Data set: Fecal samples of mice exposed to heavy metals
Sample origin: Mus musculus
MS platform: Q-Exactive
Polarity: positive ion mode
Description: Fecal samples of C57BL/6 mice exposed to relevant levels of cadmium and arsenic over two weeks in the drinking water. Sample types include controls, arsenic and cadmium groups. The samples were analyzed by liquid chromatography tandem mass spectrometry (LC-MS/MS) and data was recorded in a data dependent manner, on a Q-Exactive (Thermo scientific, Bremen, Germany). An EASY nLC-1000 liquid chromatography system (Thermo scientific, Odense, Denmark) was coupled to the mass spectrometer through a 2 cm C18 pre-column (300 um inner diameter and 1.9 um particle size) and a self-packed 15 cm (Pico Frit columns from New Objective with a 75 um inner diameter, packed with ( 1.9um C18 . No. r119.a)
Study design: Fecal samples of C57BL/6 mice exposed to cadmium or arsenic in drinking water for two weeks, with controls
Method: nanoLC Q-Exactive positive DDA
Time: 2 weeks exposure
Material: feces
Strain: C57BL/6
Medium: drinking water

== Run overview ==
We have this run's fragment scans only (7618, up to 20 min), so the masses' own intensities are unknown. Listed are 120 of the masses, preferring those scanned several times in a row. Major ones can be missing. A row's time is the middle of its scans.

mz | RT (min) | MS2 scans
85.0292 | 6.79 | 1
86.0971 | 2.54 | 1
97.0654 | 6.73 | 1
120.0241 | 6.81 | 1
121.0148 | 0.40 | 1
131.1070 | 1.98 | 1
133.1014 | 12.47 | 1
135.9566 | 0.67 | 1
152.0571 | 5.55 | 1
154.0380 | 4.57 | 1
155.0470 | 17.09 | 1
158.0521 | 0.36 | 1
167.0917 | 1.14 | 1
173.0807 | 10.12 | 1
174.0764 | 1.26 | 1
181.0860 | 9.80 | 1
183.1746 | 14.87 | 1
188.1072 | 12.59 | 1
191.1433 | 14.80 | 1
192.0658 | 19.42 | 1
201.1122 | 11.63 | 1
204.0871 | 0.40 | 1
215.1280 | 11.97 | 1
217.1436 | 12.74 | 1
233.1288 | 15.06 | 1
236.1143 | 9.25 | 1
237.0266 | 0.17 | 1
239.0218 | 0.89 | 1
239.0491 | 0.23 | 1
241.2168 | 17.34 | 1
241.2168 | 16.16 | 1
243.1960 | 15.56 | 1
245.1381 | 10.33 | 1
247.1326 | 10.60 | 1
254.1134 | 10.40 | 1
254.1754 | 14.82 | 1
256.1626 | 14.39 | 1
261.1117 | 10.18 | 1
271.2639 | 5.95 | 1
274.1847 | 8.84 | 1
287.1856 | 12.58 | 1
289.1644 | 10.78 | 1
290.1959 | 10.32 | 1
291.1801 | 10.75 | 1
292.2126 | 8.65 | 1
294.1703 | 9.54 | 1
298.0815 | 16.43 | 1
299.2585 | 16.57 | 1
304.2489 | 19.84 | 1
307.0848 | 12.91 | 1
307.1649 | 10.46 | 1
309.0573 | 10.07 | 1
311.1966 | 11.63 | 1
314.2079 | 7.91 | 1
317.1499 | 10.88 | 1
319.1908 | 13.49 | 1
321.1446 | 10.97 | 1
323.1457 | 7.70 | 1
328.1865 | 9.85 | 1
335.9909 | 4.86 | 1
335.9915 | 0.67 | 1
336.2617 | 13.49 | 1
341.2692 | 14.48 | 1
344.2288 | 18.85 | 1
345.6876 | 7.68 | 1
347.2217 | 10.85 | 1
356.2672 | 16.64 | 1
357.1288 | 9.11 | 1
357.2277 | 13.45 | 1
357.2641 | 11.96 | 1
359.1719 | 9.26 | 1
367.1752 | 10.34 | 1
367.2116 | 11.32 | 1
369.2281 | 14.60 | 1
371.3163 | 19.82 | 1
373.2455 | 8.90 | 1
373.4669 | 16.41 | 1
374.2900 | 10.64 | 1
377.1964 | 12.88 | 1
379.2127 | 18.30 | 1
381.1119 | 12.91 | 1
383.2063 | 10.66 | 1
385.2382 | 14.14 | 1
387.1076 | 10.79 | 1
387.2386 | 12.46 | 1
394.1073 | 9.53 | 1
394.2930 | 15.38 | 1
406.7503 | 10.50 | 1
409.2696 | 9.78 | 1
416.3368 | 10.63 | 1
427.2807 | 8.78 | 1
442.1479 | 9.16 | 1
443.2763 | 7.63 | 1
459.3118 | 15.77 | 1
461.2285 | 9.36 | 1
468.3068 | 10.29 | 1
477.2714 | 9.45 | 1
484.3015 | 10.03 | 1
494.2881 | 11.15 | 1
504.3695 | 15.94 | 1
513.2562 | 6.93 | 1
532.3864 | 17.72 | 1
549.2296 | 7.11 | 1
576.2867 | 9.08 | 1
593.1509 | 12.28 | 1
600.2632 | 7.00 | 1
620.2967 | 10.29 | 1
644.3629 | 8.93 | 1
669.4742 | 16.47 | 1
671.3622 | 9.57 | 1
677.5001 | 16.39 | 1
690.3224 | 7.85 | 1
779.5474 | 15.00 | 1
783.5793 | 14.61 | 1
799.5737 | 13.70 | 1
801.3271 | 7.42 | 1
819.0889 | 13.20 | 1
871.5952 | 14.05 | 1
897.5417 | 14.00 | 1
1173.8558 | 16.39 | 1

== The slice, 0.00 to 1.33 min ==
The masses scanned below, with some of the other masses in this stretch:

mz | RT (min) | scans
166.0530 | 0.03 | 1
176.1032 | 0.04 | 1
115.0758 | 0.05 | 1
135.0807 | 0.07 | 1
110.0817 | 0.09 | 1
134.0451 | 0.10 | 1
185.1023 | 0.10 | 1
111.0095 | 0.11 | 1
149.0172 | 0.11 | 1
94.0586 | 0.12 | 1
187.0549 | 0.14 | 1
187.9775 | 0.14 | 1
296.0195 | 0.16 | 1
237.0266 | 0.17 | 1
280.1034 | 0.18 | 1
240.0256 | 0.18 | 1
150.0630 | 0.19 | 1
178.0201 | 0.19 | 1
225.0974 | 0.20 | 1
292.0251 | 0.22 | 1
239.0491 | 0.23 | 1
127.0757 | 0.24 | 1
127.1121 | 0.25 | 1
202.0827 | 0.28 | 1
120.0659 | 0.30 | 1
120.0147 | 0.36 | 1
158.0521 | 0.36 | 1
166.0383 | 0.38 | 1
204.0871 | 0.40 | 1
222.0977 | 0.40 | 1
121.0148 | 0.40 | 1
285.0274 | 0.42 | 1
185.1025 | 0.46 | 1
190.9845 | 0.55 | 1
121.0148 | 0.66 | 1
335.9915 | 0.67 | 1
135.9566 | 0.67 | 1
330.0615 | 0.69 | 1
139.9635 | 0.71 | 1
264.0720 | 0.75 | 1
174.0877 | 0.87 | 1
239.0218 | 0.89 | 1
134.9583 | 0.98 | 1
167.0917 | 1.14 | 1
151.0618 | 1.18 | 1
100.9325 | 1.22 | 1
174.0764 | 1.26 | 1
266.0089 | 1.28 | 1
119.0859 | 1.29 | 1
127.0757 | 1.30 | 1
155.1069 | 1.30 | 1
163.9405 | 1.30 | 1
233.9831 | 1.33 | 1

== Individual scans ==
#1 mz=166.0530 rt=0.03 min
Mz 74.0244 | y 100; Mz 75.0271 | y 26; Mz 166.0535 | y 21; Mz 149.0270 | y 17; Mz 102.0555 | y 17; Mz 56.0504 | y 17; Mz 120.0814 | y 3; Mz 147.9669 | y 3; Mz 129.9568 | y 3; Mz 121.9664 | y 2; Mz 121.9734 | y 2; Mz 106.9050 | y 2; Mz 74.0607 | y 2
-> C5H11NO3S, seen as [M+H]+. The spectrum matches Methionine sulfoxide, CS(=O)CCC(N)C(=O)O (MSI level 2). No standard was run, so an isomer is possible.
Peaks: 56.0504: C3H6N+ | 74.0244: C2H4NO2+ (C3H8OS lost) | 74.0607: C3H8NO+ (C2H4O2S lost) | 102.0555: C4H8NO2+ from *CCC(N)C(=O)O | 149.0270: C5H9O3S+ (NH3 lost) | 166.0535: C5H12NO3S+ precursor

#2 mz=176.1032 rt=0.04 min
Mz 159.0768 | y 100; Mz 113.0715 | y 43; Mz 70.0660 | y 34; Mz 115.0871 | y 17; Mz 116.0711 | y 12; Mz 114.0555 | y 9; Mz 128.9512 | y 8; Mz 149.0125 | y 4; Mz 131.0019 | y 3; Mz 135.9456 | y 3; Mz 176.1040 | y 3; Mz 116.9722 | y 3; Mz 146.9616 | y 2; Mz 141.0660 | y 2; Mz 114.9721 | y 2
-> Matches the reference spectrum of Citrulline. Formula C6H13N3O3, ion [M+H]+, structure NC(=O)NCCCC(N)C(=O)O. Stereochemistry is not determined.
Peaks: 70.0660: C4H8N+ | 113.0715: C5H9N2O+ (CH5NO2 lost) | 114.0555: C5H8NO2+ (CH6N2O lost) | 115.0871: C5H11N2O+ (CH3NO2 lost) | 116.0711: C5H10NO2+ from *CCCC(N)C(=O)O | 141.0660: C6H9N2O2+ (H2O + NH3 lost) | 159.0768: C6H11N2O3+ (NH3 lost) | 176.1040: C6H14N3O3+ precursor

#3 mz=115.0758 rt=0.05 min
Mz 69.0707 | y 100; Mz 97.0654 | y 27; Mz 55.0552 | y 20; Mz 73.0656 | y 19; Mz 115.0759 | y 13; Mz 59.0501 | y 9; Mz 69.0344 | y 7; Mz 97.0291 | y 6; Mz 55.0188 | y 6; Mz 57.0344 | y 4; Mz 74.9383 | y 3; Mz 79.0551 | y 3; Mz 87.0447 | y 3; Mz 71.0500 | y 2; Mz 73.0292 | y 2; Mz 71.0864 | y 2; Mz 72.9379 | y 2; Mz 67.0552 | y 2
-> Level 3: related to the [M+H]+ ion of Mevalolactone, CC1(O)CCOC(=O)C1, with -O (-15.9949 Da). So [M+H]+ of C6H10O2. Likely change: one oxygen fewer (a deoxy form). Treat the relationship as a lead only.
Peaks: 55.0552: C4H7+ (C2H4O2 lost) | 59.0501: C3H7O+ (C3H4O lost) | 67.0552: C5H7+ (CH4O2 lost) | 69.0344: C4H5O+ (C2H6O lost) | 69.0707: C5H9+ (CH2O2 lost) | 71.0500: C4H7O+ (C2H4O lost) | 73.0656: C4H9O+ (C2H2O lost) | 79.0551: C6H7+ (2 H2O lost) | 87.0447: C4H7O2+ (C2H4 lost) | 97.0654: C6H9O+ (H2O lost) | 115.0759: C6H11O2+ precursor

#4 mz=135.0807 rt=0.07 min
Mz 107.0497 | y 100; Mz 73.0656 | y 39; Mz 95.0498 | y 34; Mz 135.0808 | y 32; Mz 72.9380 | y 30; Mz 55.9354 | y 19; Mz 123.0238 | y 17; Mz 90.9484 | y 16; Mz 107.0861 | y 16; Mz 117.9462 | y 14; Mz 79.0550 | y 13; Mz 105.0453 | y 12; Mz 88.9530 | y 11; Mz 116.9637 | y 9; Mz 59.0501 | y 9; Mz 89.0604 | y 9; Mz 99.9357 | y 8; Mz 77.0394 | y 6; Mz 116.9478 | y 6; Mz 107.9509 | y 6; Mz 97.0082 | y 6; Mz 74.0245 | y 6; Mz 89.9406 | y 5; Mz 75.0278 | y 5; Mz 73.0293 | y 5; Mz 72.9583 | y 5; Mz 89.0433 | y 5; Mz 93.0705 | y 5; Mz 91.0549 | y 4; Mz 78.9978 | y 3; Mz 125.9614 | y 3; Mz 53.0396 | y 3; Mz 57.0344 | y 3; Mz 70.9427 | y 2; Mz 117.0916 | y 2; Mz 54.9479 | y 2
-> Composition C9H11O+; not identified further. (p = 1.00).
Peaks: 59.0501: C3H7O+ (C6H4 lost) | 77.0394: C6H5+ (C3H6O lost) | 79.0550: C6H7+ (C3H4O lost) | 93.0705: C7H9+ (C2H2O lost) | 95.0498: C6H7O+ (C3H4 lost) | 107.0497: C7H7O+ (C2H4 lost) | 107.0861: C8H11+ (CO lost) | 135.0808: C9H11O+ precursor

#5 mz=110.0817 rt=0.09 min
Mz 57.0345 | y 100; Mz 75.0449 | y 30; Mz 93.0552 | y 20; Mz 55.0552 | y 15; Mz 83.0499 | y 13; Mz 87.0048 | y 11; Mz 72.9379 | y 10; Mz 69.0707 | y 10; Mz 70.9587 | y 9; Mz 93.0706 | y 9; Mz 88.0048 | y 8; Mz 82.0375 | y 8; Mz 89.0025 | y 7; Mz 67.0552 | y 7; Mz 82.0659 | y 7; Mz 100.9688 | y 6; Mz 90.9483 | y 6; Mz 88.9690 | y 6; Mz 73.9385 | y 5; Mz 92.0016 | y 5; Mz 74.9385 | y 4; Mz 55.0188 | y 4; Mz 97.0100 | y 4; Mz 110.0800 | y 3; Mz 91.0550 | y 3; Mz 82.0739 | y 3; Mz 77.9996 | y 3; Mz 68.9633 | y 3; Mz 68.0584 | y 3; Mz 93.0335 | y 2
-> Tentatively Glycerol, OCC(O)CO (C3H8O3, [M+NH4]+). (p = 0.53).
Chance of each structure for C3H8O3 [M+NH4]+: Glycerol, OCC(O)CO (0.53) | not listed (0.47)
Peaks: 57.0345: C3H5O+ (2 H2O + NH3 lost) | 75.0449: C3H7O2+ (H2O + NH3 lost) | 93.0552: C3H9O3+ (NH3 lost)

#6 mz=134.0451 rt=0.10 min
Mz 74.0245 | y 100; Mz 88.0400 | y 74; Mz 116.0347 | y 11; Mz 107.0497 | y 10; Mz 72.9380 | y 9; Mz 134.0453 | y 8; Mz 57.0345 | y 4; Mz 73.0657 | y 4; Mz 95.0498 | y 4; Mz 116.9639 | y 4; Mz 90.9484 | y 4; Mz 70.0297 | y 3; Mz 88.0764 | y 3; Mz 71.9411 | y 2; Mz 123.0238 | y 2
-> Best structure, with high confidence: Aspartic acid, NC(CC(=O)O)C(=O)O (C4H7NO4, [M+H]+). (p = 0.94). Likely class: Carboxylic acids and derivatives.
Chance of each structure for C4H7NO4 [M+H]+: Aspartic acid, NC(CC(=O)O)C(=O)O (0.94) | not listed (0.06)
Peaks: 57.0345: C3H5O+ (CH3NO3 lost) | 74.0245: C2H4NO2+ (C2H4O2 lost) | 88.0400: C3H6NO2+ (CH2O2 lost) | 116.0347: C4H6NO3+ (H2O lost) | 134.0453: C4H8NO4+ precursor

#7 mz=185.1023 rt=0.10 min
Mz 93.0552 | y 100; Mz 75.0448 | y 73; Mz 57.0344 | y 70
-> Comes out with scan 5, and together they fit one molecule, C3H8O3, as [M+NH4]+ there and [2M+H]+ here. That would make the ion C6H17O6+.
Peaks: 57.0344: C3H5O+ | 75.0448: C3H7O2+ | 93.0552: C3H9O3+ (C3H8O3 lost)

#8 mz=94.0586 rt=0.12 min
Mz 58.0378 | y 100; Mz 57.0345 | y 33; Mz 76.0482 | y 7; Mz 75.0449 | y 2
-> Losses from the precursor: 2 H2O to 58.0378. No formula scored well. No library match.

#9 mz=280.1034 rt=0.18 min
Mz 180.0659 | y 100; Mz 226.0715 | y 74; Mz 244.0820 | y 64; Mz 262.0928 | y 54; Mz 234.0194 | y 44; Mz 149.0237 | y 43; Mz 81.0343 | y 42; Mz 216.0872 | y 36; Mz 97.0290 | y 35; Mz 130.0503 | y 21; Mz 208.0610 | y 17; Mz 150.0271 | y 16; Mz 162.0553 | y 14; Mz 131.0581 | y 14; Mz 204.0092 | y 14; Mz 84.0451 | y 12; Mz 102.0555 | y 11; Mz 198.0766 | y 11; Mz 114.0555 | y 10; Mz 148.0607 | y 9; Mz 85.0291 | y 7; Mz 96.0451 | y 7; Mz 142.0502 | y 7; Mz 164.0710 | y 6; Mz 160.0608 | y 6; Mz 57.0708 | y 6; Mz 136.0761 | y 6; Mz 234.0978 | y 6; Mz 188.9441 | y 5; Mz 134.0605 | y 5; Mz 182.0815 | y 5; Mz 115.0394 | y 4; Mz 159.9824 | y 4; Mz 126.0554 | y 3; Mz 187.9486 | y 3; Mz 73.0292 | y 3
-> Ion C10H18NO8+, likely [M+H]+ of C10H17NO8; structure open. (p = 0.96).
Chance of each structure for C10H17NO8 [M+H]+: O=C(O)CCC(NCC1(O)OCC(O)C1O)C(=O)O (in silico) (0.07) | O=C(O)CCC(NCC(=O)C(O)C(O)CO)C(=O)O (in silico) (0.04) | NC(CCC(=O)O)C(=O)OCC1OC(O)C(O)C1O (0.04) | not listed (0.85)
Peaks: 57.0708: C4H9+ | 81.0343: C5H5O+ | 84.0451: C4H6NO+ | 85.0291: C4H5O2+ | 96.0451: C5H6NO+ | 97.0290: C5H5O2+ | 102.0555: C4H8NO2+ | 114.0555: C5H8NO2+ | 115.0394: C5H7O3+ | 130.0503: C5H8NO3+ | 134.0605: C8H8NO+ | 136.0761: C8H10NO+ | 142.0502: C6H8NO3+ | 148.0607: C5H10NO4+ | 149.0237: C8H5O3+ | 160.0608: C6H10NO4+ | 162.0553: C9H8NO2+ | 164.0710: C9H10NO2+ | 180.0659: C9H10NO3+ | 182.0815: C9H12NO3+ | 198.0766: C9H12NO4+ | 208.0610: C10H10NO4+ | 216.0872: C9H14NO5+ (CH2O2 + H2O lost) | 226.0715: C10H12NO5+ (3 H2O lost) | 234.0978: C9H16NO6+ (CH2O2 lost) | 244.0820: C10H14NO6+ (2 H2O lost) | 262.0928: C10H16NO7+ (H2O lost)

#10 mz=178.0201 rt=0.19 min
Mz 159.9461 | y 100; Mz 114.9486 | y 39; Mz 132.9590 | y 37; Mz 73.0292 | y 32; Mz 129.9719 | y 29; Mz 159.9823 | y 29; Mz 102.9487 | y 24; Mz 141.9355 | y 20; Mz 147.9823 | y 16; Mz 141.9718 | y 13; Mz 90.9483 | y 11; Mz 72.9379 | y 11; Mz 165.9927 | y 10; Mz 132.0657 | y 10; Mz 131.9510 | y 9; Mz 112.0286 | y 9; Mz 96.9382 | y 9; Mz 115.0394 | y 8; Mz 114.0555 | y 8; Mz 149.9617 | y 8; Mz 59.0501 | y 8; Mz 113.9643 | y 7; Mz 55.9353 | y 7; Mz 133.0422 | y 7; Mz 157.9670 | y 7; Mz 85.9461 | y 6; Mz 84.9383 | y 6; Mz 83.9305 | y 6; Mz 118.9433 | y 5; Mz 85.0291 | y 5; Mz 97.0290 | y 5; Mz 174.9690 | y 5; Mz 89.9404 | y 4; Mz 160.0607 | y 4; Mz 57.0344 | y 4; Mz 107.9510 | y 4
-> Reads as inorganic or metal-containing ion. (p = 0.65)

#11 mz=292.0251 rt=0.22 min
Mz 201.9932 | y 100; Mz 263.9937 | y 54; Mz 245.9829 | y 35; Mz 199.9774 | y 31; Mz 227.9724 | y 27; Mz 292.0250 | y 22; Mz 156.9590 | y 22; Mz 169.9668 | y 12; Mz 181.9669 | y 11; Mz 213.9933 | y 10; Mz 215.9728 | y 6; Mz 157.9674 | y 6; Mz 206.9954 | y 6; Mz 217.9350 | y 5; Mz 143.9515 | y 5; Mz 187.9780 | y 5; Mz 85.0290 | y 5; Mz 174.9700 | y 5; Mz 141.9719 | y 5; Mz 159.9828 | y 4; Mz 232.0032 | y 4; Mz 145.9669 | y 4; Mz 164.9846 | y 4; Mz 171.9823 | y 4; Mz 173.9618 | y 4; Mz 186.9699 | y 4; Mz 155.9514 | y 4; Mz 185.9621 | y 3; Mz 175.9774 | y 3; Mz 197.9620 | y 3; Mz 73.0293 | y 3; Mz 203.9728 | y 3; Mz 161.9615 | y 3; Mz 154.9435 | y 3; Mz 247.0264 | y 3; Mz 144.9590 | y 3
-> Reads as inorganic or metal-containing ion. (p = 0.65)

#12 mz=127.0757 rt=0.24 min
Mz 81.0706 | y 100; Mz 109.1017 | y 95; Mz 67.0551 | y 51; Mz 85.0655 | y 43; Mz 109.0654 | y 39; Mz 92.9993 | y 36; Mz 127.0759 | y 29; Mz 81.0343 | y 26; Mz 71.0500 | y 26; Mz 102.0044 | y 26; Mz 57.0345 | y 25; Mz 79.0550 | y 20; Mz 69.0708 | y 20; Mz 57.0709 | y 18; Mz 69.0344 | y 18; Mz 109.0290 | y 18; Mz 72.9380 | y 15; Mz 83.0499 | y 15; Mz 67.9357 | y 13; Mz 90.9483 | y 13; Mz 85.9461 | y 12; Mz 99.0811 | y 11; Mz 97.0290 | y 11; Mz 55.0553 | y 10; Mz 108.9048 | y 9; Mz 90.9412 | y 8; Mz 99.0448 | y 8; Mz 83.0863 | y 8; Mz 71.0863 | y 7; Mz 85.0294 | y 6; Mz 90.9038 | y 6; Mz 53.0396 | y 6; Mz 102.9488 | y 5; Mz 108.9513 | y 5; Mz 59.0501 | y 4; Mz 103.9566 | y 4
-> Composition C7H11O2+; not identified further. (p = 1.00).
Peaks: 53.0396: C4H5+ (C3H6O2 lost) | 55.0553: C4H7+ (C3H4O2 lost) | 57.0345: C3H5O+ (C4H6O lost) | 57.0709: C4H9+ (C3H2O2 lost) | 59.0501: C3H7O+ (C4H4O lost) | 67.0551: C5H7+ (C2H4O2 lost) | 69.0344: C4H5O+ (C3H6O lost) | 69.0708: C5H9+ (C2H2O2 lost) | 71.0500: C4H7O+ (C3H4O lost) | 71.0863: C5H11+ (C2O2 lost) | 79.0550: C6H7+ (CH4O2 lost) | 81.0343: C5H5O+ (C2H6O lost) | 81.0706: C6H9+ (CH2O2 lost) | 83.0499: C5H7O+ (C2H4O lost) | 83.0863: C6H11+ (CO2 lost) | 85.0294: C4H5O2+ (C3H6 lost) | 85.0655: C5H9O+ (C2H2O lost) | 97.0290: C5H5O2+ (C2H6 lost) | 99.0448: C5H7O2+ (C2H4 lost) | 99.0811: C6H11O+ (CO lost) | 109.0654: C7H9O+ (H2O lost) | 127.0759: C7H11O2+ precursor

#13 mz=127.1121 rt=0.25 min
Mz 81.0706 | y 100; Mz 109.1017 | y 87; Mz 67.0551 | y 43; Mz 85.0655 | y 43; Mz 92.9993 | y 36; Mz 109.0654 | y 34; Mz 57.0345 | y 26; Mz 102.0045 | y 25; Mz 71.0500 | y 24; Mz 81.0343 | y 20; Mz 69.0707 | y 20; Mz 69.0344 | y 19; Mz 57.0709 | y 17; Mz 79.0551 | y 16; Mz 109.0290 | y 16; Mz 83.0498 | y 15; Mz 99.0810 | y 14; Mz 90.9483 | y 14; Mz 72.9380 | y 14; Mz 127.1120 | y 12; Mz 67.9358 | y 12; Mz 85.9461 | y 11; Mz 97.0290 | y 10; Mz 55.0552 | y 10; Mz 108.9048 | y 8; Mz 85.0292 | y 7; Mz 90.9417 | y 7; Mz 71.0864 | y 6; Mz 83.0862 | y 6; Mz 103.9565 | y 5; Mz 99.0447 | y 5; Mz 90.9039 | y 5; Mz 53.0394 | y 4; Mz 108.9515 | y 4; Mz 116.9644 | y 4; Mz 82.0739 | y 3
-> Composition C8H15O+; not identified further. (p = 1.00).
Peaks: 53.0394: C4H5+ (C4H10O lost) | 55.0552: C4H7+ (C4H8O lost) | 57.0345: C3H5O+ (C5H10 lost) | 57.0709: C4H9+ (C4H6O lost) | 67.0551: C5H7+ (C3H8O lost) | 69.0344: C4H5O+ (C4H10 lost) | 69.0707: C5H9+ (C3H6O lost) | 71.0500: C4H7O+ (C4H8 lost) | 71.0864: C5H11+ (C3H4O lost) | 79.0551: C6H7+ | 81.0706: C6H9+ (C2H6O lost) | 83.0498: C5H7O+ (C3H8 lost) | 83.0862: C6H11+ (C2H4O lost) | 85.0655: C5H9O+ (C3H6 lost) | 99.0810: C6H11O+ (C2H4 lost) | 109.1017: C8H13+ (H2O lost) | 127.1120: C8H15O+ precursor

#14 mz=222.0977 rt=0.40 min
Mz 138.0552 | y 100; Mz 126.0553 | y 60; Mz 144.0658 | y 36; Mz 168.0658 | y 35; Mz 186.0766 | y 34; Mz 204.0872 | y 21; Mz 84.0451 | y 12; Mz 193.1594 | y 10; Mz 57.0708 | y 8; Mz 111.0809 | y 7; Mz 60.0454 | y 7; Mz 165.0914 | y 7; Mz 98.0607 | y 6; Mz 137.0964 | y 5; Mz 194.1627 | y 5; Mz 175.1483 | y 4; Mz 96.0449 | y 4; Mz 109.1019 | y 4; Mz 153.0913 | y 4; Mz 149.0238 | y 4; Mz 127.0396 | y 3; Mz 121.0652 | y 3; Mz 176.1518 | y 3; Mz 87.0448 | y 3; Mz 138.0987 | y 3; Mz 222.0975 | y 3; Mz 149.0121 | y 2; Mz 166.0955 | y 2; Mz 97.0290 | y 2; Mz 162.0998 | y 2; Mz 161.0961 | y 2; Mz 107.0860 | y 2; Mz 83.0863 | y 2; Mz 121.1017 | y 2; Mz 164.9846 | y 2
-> [M+H]+ of C8H15NO6; probably N-acetylglucosamine, CC(=O)NC1C(O)OC(CO)C(O)C1O or a near isomer. (p = 0.74).
Peaks: 57.0708: C4H9+ | 60.0454: C2H6NO+ | 84.0451: C4H6NO+ | 96.0449: C5H6NO+ | 98.0607: C5H8NO+ | 111.0809: C7H11O+ | 126.0553: C6H8NO2+ | 138.0552: C7H8NO2+ | 144.0658: C6H10NO3+ (C2H6O3 lost) | 168.0658: C8H10NO3+ (3 H2O lost) | 186.0766: C8H12NO4+ (2 H2O lost) | 204.0872: C8H14NO5+ (H2O lost) | 222.0975: C8H16NO6+ precursor

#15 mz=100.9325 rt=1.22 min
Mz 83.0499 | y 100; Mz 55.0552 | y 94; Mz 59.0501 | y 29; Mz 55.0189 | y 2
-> No formula scored well. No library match.

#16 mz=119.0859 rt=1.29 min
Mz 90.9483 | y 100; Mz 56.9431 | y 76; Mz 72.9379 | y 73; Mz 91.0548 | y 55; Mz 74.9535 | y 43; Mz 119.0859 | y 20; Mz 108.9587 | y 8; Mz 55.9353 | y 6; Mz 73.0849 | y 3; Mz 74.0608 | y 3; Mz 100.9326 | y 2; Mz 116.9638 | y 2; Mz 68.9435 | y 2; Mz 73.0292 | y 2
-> Composition C9H11+; not identified further. Possibly formed in the source. Much of the strong signal is not assigned to this ion.

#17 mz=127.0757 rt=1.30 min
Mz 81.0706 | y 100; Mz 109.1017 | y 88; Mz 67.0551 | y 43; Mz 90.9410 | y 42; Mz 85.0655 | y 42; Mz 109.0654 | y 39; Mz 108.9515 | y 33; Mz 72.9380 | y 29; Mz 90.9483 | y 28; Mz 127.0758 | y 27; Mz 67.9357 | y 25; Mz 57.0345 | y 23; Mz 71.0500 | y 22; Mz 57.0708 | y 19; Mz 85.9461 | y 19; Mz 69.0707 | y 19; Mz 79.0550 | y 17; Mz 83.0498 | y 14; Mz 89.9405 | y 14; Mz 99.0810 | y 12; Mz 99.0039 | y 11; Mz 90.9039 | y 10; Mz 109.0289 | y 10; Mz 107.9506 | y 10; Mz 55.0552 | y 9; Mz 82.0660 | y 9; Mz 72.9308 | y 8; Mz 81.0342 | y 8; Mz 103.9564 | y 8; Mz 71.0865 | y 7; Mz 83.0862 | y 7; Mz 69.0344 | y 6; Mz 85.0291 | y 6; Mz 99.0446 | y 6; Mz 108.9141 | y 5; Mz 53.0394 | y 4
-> Ion C7H11O2+, likely [M+H]+ of C7H10O2; structure open. (p = 0.90).
Peaks: 55.0552: C4H7+ (C3H4O2 lost) | 57.0345: C3H5O+ (C4H6O lost) | 57.0708: C4H9+ (C3H2O2 lost) | 67.0551: C5H7+ (C2H4O2 lost) | 69.0344: C4H5O+ (C3H6O lost) | 69.0707: C5H9+ (C2H2O2 lost) | 71.0500: C4H7O+ (C3H4O lost) | 71.0865: C5H11+ (C2O2 lost) | 79.0550: C6H7+ (CH4O2 lost) | 81.0342: C5H5O+ (C2H6O lost) | 81.0706: C6H9+ (CH2O2 lost) | 83.0498: C5H7O+ (C2H4O lost) | 83.0862: C6H11+ (CO2 lost) | 85.0291: C4H5O2+ (C3H6 lost) | 85.0655: C5H9O+ (C2H2O lost) | 99.0446: C5H7O2+ (C2H4 lost) | 99.0810: C6H11O+ (CO lost) | 109.0654: C7H9O+ (H2O lost) | 127.0758: C7H11O2+ precursor

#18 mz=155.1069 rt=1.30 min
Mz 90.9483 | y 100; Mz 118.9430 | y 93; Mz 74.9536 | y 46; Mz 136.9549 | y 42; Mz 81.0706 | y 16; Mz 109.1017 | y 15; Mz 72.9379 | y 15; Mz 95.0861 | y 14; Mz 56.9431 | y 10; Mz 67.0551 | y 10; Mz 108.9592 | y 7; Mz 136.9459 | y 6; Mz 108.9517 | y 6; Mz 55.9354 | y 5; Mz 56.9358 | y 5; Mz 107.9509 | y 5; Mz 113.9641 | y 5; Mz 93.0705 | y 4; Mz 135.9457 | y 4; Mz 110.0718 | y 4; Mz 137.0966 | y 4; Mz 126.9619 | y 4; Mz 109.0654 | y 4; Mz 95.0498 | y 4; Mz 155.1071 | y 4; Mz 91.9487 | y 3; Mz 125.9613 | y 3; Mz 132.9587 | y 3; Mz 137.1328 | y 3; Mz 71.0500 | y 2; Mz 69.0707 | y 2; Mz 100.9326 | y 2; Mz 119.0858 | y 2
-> Ion C9H15O2+, likely [M+H]+ of C9H14O2; structure open. Much of the strong signal is not assigned to this ion.

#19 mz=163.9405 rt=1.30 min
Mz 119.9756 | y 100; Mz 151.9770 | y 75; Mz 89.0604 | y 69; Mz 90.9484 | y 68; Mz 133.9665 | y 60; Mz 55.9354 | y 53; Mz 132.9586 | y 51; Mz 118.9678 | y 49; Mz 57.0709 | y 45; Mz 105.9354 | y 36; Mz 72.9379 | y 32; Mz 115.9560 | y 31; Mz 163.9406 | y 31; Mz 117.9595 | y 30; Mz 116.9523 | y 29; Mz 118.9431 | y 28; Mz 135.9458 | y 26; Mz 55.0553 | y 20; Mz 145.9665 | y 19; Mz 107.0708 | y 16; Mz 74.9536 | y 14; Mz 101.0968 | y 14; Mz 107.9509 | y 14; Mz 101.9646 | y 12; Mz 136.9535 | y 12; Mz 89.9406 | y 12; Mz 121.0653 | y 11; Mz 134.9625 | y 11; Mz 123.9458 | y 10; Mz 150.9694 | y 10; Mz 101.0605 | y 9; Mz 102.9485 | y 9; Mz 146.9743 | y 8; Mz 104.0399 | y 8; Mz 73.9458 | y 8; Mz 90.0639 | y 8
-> Reads as inorganic or metal-containing ion. (p = 0.80)

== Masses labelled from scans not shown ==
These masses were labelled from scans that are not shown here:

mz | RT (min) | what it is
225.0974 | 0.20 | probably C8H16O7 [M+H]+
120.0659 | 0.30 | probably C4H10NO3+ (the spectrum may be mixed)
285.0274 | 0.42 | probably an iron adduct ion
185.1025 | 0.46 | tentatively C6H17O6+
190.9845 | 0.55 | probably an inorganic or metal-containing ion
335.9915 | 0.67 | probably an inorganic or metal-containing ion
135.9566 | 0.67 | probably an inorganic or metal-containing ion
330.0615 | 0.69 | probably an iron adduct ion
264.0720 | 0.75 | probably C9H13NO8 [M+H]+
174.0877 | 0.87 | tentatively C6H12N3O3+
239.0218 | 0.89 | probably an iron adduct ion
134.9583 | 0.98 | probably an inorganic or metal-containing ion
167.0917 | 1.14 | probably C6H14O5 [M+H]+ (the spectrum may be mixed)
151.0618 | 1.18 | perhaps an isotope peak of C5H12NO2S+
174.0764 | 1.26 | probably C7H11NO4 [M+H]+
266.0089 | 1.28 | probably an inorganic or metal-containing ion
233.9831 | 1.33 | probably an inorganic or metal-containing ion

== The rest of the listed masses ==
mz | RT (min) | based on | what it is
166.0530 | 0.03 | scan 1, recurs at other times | putatively Methionine sulfoxide, C5H11NO3S [M+H]+ (perhaps background, or a peak's tail)
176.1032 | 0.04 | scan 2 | putatively Citrulline, C6H13N3O3 [M+H]+
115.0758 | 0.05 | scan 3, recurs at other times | probably C6H10O2 [M+H]+ (perhaps background, or a peak's tail)
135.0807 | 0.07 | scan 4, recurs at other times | C9H11O+ (perhaps background, or a peak's tail)
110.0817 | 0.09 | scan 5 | tentatively Glycerol, C3H8O3 [M+NH4]+
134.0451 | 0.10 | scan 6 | Aspartic acid, C4H7NO4 [M+H]+
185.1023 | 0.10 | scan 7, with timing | probably [2M+H]+ of the molecule that gives 110.0817 (tentatively Glycerol)
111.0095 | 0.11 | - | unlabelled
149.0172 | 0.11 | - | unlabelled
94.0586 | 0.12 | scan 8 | unlabelled
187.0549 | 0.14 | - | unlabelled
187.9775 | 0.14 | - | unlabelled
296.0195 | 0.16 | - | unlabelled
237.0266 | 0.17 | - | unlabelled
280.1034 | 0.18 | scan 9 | probably C10H17NO8 [M+H]+
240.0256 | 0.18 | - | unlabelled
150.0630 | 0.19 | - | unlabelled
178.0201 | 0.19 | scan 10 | probably an inorganic or metal-containing ion
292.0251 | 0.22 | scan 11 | probably an inorganic or metal-containing ion
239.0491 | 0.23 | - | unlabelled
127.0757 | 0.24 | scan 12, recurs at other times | C7H11O2+ (perhaps background, or a peak's tail)
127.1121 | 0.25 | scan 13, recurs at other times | C8H15O+ (perhaps background, or a peak's tail)
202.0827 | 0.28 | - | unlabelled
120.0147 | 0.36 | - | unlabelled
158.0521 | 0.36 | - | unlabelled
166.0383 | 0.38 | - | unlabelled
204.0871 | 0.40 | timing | probably [M+H-H2O]+ of the molecule that gives 222.0977 (likely N-acetylglucosamine or an isomer)
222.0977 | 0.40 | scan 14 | likely N-acetylglucosamine or an isomer, C8H15NO6 [M+H]+
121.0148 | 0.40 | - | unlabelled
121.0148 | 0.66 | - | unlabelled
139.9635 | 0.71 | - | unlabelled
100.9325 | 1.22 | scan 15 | unlabelled
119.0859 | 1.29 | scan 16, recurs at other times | probably C9H11+ (the spectrum may be mixed) (perhaps background, or a peak's tail)
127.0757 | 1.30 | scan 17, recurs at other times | probably C7H10O2 [M+H]+ (perhaps background, or a peak's tail)
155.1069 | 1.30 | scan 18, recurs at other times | probably C9H14O2 [M+H]+ (the spectrum may be mixed) (perhaps background, or a peak's tail)
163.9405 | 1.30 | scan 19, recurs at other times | probably an inorganic or metal-containing ion (perhaps background, or a peak's tail)

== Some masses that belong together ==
- At 0.09 min, 2 masses probably come from one molecule, tentatively Glycerol (C3H8O3): 110.0817 [M+NH4]+ and 185.1023 [2M+H]+.
- At 0.40 min, 2 masses probably come from one molecule, likely N-acetylglucosamine or an isomer (C8H15NO6): 222.0977 [M+H]+ and 204.0871 [M+H-H2O]+.